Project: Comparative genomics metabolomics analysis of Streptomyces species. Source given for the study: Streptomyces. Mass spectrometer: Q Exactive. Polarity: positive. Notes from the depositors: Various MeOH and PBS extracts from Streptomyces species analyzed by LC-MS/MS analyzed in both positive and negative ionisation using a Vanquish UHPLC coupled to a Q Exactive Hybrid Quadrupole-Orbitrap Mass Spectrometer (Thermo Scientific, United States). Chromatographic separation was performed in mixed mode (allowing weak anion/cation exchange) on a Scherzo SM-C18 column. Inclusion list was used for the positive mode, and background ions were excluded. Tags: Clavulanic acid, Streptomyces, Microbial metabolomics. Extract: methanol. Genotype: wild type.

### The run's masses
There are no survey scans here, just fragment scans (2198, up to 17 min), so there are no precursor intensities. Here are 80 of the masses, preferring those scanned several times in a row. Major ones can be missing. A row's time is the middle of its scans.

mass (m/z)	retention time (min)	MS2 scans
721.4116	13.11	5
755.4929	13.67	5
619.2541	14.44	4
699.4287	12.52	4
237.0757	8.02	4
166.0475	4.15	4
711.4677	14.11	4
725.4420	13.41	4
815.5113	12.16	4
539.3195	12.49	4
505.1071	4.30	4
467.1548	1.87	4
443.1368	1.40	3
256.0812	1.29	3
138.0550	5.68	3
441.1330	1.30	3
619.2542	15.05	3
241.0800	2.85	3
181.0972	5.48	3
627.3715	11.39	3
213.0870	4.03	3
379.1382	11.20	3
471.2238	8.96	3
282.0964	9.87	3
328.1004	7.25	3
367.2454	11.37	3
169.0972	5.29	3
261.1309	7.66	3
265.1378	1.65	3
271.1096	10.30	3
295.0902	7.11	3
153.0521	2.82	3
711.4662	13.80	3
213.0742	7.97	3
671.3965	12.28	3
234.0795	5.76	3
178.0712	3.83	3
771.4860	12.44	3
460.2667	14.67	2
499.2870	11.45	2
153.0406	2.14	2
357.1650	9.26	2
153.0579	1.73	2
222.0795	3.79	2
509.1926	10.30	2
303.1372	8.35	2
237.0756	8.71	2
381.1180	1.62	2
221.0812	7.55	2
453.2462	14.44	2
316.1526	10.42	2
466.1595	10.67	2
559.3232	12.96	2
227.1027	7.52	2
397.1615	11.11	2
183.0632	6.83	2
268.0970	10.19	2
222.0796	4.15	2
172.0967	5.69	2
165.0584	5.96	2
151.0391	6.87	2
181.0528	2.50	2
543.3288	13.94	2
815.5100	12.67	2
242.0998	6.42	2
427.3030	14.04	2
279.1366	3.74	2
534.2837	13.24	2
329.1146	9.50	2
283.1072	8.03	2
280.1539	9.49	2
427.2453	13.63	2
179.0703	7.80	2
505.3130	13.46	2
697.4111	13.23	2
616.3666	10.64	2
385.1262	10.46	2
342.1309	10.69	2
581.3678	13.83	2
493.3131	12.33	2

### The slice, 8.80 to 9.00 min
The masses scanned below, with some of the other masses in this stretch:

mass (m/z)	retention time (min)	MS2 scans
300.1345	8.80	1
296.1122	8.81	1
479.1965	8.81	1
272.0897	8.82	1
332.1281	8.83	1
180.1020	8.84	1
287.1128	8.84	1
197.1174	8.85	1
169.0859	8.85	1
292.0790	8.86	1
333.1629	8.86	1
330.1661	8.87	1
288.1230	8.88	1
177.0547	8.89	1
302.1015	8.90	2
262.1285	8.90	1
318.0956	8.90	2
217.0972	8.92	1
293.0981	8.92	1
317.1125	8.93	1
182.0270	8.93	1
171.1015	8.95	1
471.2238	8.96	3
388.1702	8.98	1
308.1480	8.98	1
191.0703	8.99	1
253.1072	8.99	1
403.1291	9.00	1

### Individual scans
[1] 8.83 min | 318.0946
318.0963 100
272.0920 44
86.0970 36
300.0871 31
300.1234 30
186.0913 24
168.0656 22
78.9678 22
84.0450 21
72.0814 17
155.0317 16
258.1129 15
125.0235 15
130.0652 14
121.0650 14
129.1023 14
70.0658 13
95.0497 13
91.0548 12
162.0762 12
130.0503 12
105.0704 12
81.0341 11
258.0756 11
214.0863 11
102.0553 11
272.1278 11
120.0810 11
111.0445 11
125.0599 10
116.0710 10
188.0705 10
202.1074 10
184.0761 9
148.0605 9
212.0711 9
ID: Ion formula C14H17NNaO6+; adduct and structure open. Class: Carboxylic acids and derivatives. This ion alone may not settle the call.
Peak assignments:
  70.0658 = C4H8N+
  72.0814 = C4H10N+
  81.0341 = C5H5O+
  84.0450 = C4H6NO+
  86.0970 = C5H12N+
  91.0548 = C7H7+
  95.0497 = C6H7O+
  102.0553 = C4H8NO2+
  105.0704 = C8H9+
  111.0445 = C6H7O2+
  116.0710 = C5H10NO2+
  120.0810 = C8H10N+ (loss of C6H7NaO6)
  121.0650 = C8H9O+ (loss of C6H8NNaO5)
  125.0235 = C6H5O3+ (loss of C8H12NNaO3)
  125.0599 = C7H9O2+ (loss of C7H8NNaO4)
  130.0503 = C5H8NO3+ (loss of C9H9NaO3)
  130.0652 = C9H8N+ (loss of C5H9NaO6)
  148.0605 = C5H10NO4+ (loss of C9H7NaO2)
  155.0317 = C5H8NaO4+ (loss of C9H9NO2)
  162.0762 = C6H12NO4+ (loss of C8H5NaO2)
  168.0656 = C8H10NO3+ (loss of C6H7NaO3)
  184.0761 = C12H10NO+
  186.0913 = C12H12NO+ (loss of C2H5NaO5)
  188.0705 = C11H10NO2+ (loss of C3H7NaO4)
  212.0711 = C13H10NO2+
  214.0863 = C13H12NO2+
  318.0963 = C14H17NNaO6+ (precursor)

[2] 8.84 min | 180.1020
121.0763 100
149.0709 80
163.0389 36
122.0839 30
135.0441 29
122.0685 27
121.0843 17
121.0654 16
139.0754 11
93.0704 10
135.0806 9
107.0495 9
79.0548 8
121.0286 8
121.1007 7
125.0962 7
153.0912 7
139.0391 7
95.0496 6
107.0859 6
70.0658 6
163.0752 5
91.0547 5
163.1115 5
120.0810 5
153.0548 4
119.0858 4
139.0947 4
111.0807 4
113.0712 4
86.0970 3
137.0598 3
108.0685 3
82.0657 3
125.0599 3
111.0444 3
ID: Tentative composition C10H14NO2+. Some main peaks are unassigned, so the spectrum may be mixed.

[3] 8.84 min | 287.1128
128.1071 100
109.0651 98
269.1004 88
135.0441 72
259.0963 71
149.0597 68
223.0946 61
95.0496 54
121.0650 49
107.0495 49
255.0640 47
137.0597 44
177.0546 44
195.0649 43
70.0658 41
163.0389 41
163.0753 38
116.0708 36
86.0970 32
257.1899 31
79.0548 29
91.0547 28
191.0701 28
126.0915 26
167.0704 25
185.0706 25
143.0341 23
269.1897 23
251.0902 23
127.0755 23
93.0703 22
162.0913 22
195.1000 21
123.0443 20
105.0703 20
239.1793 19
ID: Precursor loses C6H12O6 to 107.0495. Fragments with one fitting formula: 162.0913 C10H12NO+, 128.1071 C7H14NO+, 127.0755 C7H11O2+, 126.0915 C7H12NO+, 123.0443 C7H7O2+, 121.0650 C8H9O+, 116.0708 C5H10NO2+, 109.0651 C7H9O+, 107.0495 C7H7O+, 105.0703 C8H9+, 95.0496 C6H7O+, 93.0703 C7H9+, 91.0547 C7H7+, 86.0970 C5H12N+, 79.0548 C6H7+, 70.0658 C4H8N+. No formula scored well. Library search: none.

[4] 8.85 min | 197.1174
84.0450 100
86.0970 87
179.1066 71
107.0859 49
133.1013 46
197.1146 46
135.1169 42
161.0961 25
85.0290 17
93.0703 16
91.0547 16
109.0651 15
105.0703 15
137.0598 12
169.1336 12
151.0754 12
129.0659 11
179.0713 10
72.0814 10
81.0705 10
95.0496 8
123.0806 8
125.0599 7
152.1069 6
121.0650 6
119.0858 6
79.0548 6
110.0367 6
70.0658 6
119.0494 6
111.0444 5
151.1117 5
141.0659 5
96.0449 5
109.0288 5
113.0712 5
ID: Precursor loses H2O to 179.1066, 2 H2O to 161.0961, C2H6O to 151.0754, CH2O2 + H2O to 133.1013. Fragments with one fitting formula: 152.1069 C9H14NO+, 151.1117 C10H15O+, 135.1169 C10H15+, 133.1013 C10H13+, 129.0659 C5H9N2O2+, 125.0599 C7H9O2+, 123.0806 C8H11O+, 121.0650 C8H9O+, 119.0858 C9H11+, 111.0444 C6H7O2+, 109.0651 C7H9O+, 107.0859 C8H11+, 105.0703 C8H9+, 95.0496 C6H7O+, 93.0703 C7H9+, 91.0547 C7H7+, 86.0970 C5H12N+, 85.0290 C4H5O2+, 81.0705 C6H9+, 79.0548 C6H7+, 72.0814 C4H10N+. No formula scored well. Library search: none.

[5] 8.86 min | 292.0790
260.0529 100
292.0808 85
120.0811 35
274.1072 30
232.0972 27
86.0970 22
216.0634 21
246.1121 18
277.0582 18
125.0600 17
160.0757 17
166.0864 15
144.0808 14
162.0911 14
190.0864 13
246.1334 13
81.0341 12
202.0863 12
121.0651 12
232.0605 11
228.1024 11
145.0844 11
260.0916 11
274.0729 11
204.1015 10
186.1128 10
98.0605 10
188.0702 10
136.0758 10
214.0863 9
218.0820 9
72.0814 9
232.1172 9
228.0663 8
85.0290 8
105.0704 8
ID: Tentative composition C12H15NNaO6+.
Peak assignments:
  72.0814 = C4H10N+
  81.0341 = C5H5O+
  85.0290 = C4H5O2+
  86.0970 = C5H12N+
  98.0605 = C5H8NO+ (loss of C7H7NaO5)
  105.0704 = C8H9+ (loss of C4H6NNaO6)
  120.0811 = C8H10N+ (loss of C4H5NaO6)
  121.0651 = C8H9O+ (loss of C4H6NNaO5)
  125.0600 = C7H9O2+ (loss of C5H6NNaO4)
  136.0758 = C8H10NO+ (loss of C4H5NaO5)
  144.0808 = C10H10N+ (loss of C2H5NaO6)
  160.0757 = C10H10NO+ (loss of C2H5NaO5)
  162.0911 = C10H12NO+ (loss of C2H3NaO5)
  166.0864 = C9H12NO2+ (loss of C3H3NaO4)
  188.0702 = C11H10NO2+
  190.0864 = C11H12NO2+ (loss of CH3NaO4)
  216.0634 = C10H11NNaO3+ (loss of C2H4O3)
  218.0820 = C12H12NO3+
  232.0605 = C12H10NO4+
  260.0529 = C11H11NNaO5+ (loss of CH4O)
  292.0808 = C12H15NNaO6+ (precursor)

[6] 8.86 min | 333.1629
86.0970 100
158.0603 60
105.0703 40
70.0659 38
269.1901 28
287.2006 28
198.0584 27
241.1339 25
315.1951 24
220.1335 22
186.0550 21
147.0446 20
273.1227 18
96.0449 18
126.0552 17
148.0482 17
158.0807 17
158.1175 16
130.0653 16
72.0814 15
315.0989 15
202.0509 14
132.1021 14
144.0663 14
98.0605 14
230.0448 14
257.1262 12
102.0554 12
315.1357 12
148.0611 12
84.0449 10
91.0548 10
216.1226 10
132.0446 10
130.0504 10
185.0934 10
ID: Formula candidates: C18H25N2O2S+ 0.56. If right, neutral C18H24N2O2S, [M+H]+. Under C18H25N2O2S+: fragments: 241.1339 C15H17N2O+, 220.1335 C13H18NO2+, 198.0584 C9H12NO2S+, 186.0550 C11H8NO2+, 158.1175 C8H16NO2+, 158.0603 C10H8NO+, 147.0446 C9H7O2+, 132.1021 C6H14NO2+, 132.0446 C8H6NO+, 130.0653 C9H8N+, 126.0552 C6H8NO2+, 105.0703 C8H9+, 102.0554 C4H8NO2+, 98.0605 C5H8NO+, 96.0449 C5H6NO+, 91.0548 C7H7+, 86.0970 C5H12N+, 84.0449 C4H6NO+, 72.0814 C4H10N+, 70.0659 C4H8N+. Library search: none.

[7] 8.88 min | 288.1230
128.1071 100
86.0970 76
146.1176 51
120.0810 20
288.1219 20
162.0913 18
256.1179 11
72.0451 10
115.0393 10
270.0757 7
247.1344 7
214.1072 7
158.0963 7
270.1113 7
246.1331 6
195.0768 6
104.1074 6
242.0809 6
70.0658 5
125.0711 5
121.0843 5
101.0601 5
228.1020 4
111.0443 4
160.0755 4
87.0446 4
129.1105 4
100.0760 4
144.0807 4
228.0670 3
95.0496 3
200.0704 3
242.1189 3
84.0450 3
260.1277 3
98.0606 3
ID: Likely formula C16H17NO4 ([M+H]+, ion C16H18NO4+).

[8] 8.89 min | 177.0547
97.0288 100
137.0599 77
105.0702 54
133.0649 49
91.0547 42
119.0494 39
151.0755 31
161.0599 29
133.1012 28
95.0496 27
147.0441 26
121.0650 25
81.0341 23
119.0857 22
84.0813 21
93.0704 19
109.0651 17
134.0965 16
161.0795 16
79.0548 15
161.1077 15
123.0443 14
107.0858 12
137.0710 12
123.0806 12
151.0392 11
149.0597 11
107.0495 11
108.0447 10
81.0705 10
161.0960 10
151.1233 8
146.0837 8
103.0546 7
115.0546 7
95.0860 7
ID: Precursor loses CO to 149.0597, CH2O to 147.0441, CO2 to 133.0649, C3H2O3 to 91.0547. Fragments with one fitting formula: 123.0443 C7H7O2+, 121.0650 C8H9O+, 115.0546 C9H7+, 108.0447 C6H6NO+, 107.0495 C7H7O+, 105.0702 C8H9+, 103.0546 C8H7+, 97.0288 C5H5O2+, 95.0496 C6H7O+, 91.0547 C7H7+, 81.0705 C6H9+, 81.0341 C5H5O+, 79.0548 C6H7+. No formula scored well. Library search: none.

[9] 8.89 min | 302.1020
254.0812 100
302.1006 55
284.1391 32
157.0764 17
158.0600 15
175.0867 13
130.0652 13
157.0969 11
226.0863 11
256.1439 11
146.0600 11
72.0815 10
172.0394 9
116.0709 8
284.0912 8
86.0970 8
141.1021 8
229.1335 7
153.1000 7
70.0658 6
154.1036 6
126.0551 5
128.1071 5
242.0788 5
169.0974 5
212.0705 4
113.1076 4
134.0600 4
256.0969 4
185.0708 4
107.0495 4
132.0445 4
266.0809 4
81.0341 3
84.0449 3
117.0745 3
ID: Fragments with one fitting formula: 157.0764 C10H9N2+, 130.0652 C9H8N+, 128.1071 C7H14NO+, 126.0551 C6H8NO2+, 116.0709 C5H10NO2+, 86.0970 C5H12N+, 72.0815 C4H10N+, 70.0658 C4H8N+. No formula scored well. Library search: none.

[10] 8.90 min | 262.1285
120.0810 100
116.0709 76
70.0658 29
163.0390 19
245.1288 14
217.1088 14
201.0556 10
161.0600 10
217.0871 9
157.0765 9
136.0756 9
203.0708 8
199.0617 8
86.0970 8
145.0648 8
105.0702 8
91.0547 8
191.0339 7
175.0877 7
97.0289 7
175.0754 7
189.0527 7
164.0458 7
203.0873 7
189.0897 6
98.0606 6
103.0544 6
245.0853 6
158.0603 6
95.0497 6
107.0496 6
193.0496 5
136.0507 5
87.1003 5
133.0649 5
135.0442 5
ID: Tentative composition C11H20NO6+. Class: Carboxylic acids and derivatives.
Peak assignments:
  70.0658 = C4H8N+ (loss of C7H12O6)
  86.0970 = C5H12N+ (loss of C6H8O6)
  91.0547 = C7H7+
  95.0497 = C6H7O+ (loss of C5H13NO5)
  97.0289 = C5H5O2+ (loss of C6H15NO4)
  98.0606 = C5H8NO+ (loss of C6H12O5)
  103.0544 = C8H7+
  105.0702 = C8H9+
  107.0496 = C7H7O+
  116.0709 = C5H10NO2+ (loss of C6H10O4)
  120.0810 = C8H10N+
  133.0649 = C9H9O+
  135.0442 = C8H7O2+
  136.0756 = C8H10NO+
  145.0648 = C10H9O+
  158.0603 = C10H8NO+
  161.0600 = C10H9O2+
  163.0390 = C9H7O3+

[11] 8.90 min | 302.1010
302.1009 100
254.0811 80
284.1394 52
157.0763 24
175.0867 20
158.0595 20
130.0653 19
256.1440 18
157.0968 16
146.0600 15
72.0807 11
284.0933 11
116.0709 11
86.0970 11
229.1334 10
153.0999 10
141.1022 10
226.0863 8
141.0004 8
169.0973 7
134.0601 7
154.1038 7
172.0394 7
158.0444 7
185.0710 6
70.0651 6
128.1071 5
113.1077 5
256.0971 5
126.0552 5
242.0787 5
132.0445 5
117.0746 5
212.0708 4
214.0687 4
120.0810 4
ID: Fragments with one fitting formula: 169.0973 C8H13N2O2+, 157.0763 C10H9N2+, 146.0600 C9H8NO+, 141.1022 C7H13N2O+, 130.0653 C9H8N+, 128.1071 C7H14NO+, 126.0552 C6H8NO2+, 116.0709 C5H10NO2+, 113.1077 C6H13N2+, 86.0970 C5H12N+, 72.0807 C4H10N+, 70.0651 C4H8N+. No formula scored well. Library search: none.

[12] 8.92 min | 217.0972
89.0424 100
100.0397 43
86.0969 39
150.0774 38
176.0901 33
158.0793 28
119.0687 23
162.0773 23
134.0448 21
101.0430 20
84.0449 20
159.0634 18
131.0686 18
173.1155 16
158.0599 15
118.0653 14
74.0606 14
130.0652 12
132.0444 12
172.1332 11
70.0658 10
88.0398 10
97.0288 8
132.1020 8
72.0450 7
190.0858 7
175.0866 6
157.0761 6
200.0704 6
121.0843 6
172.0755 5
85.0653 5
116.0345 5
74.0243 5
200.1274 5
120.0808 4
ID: Likely formula C12H12N2O2 ([M+H]+, ion C12H13N2O2+). Some main peaks are unassigned, so the spectrum may be mixed.

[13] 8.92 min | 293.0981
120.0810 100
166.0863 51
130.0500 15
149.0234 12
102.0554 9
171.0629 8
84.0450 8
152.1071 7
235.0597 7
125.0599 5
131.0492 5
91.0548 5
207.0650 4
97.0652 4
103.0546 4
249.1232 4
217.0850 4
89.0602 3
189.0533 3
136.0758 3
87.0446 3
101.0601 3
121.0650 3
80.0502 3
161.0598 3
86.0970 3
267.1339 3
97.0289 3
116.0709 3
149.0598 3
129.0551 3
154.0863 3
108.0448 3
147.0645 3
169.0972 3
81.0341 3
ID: Formula candidates: C10H17N2O8+ 0.79. If right, neutral C10H16N2O8, [M+H]+. Under C10H17N2O8+: assigned product ions: 166.0863 C9H12NO2+, 152.1071 C9H14NO+, 149.0234 C8H5O3+, 131.0492 C9H7O+, 130.0500 C5H8NO3+, 125.0599 C7H9O2+, 120.0810 C8H10N+, 102.0554 C4H8NO2+, 91.0548 C7H7+, 84.0450 C4H6NO+. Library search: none.

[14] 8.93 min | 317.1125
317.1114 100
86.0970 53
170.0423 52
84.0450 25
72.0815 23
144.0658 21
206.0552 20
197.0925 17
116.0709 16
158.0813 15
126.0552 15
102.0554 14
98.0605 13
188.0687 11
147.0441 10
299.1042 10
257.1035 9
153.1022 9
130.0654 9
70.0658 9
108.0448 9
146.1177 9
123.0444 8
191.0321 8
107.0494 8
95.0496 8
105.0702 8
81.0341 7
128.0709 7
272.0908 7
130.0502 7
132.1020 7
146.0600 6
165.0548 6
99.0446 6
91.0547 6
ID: Precursor loses CH3NO to 272.0908. Fragments with one fitting formula: 158.0813 C7H12NO3+, 153.1022 C8H13N2O+, 146.1177 C7H16NO2+, 146.0600 C9H8NO+, 144.0658 C6H10NO3+, 132.1020 C6H14NO2+, 130.0654 C9H8N+, 130.0502 C5H8NO3+, 128.0709 C6H10NO2+, 126.0552 C6H8NO2+, 123.0444 C7H7O2+, 116.0709 C5H10NO2+, 108.0448 C6H6NO+, 107.0494 C7H7O+, 105.0702 C8H9+, 102.0554 C4H8NO2+, 99.0446 C5H7O2+, 98.0605 C5H8NO+, 95.0496 C6H7O+, 91.0547 C7H7+, 86.0970 C5H12N+, 84.0450 C4H6NO+, 81.0341 C5H5O+, 72.0815 C4H10N+, 70.0658 C4H8N+. No formula scored well. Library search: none.

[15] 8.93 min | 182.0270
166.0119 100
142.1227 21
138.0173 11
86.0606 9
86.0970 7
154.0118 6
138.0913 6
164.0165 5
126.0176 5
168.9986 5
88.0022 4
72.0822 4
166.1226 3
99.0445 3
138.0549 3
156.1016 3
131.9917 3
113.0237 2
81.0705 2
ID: Tentative composition C8H8NO2S+. The call may need more than this one scan. Some main peaks are unassigned, so the spectrum may be mixed.

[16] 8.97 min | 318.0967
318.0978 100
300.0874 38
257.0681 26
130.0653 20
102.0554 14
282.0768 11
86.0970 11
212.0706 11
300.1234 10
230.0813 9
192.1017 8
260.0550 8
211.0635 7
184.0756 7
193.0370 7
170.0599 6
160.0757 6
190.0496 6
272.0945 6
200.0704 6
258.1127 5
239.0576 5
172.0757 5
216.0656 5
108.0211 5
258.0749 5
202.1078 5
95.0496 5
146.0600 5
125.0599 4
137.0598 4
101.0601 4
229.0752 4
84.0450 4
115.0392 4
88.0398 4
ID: Ion formula C16H16NO6+; adduct and structure open.
Peak assignments:
  84.0450 = C4H6NO+
  88.0398 = C3H6NO2+
  95.0496 = C6H7O+
  101.0601 = C5H9O2+
  102.0554 = C4H8NO2+
  108.0211 = C6H4O2+•
  115.0392 = C5H7O3+
  125.0599 = C7H9O2+ (loss of C9H7NO4)
  130.0653 = C9H8N+ (loss of C7H8O6)
  137.0598 = C8H9O2+ (loss of C8H7NO4)
  146.0600 = C9H8NO+ (loss of C7H8O5)
  160.0757 = C10H10NO+ (loss of C6H6O5)
  170.0599 = C11H8NO+ (loss of C5H8O5)
  172.0757 = C11H10NO+ (loss of C5H6O5)
  184.0756 = C12H10NO+ (loss of C4H6O5)
  190.0496 = C10H8NO3+ (loss of C6H8O3)
  193.0370 = C9H7NO4+•
  200.0704 = C12H10NO2+ (loss of C4H6O4)
  211.0635 = C13H9NO2+•
  212.0706 = C13H10NO2+ (loss of C3H6O4)
  216.0656 = C12H10NO3+ (loss of C4H6O3)
  230.0813 = C13H12NO3+ (loss of C3H4O3)
  239.0576 = C14H9NO3+•
  257.0681 = C14H11NO4+•
  282.0768 = C16H12NO4+ (loss of 2 H2O)
  300.0874 = C16H14NO5+ (loss of H2O)
  318.0978 = C16H16NO6+ (precursor)

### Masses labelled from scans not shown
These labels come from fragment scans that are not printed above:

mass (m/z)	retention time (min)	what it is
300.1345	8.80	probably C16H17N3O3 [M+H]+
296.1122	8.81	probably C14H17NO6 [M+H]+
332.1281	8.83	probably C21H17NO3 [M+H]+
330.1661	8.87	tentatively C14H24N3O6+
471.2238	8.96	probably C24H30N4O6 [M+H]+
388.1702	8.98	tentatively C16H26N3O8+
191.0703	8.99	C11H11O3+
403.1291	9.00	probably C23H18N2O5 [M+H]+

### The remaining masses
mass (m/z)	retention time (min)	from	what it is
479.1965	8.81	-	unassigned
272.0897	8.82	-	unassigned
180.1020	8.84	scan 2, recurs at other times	tentatively C10H14NO2+ (the spectrum may be mixed) (perhaps background, or a peak's tail)
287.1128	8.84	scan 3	unassigned
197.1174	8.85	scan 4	unassigned
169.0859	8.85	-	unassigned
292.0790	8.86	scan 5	tentatively C12H15NNaO6+
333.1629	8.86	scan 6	unassigned
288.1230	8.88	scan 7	probably C16H17NO4 [M+H]+
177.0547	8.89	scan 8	unassigned
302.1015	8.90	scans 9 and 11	unassigned
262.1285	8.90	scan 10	tentatively C11H20NO6+
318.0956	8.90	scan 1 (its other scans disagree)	probably C14H17NNaO6+
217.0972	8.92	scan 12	probably C12H12N2O2 [M+H]+ (the spectrum may be mixed)
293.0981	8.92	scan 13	unassigned
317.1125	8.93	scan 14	unassigned
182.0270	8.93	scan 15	tentatively C8H8NO2S+ (the spectrum may be mixed)
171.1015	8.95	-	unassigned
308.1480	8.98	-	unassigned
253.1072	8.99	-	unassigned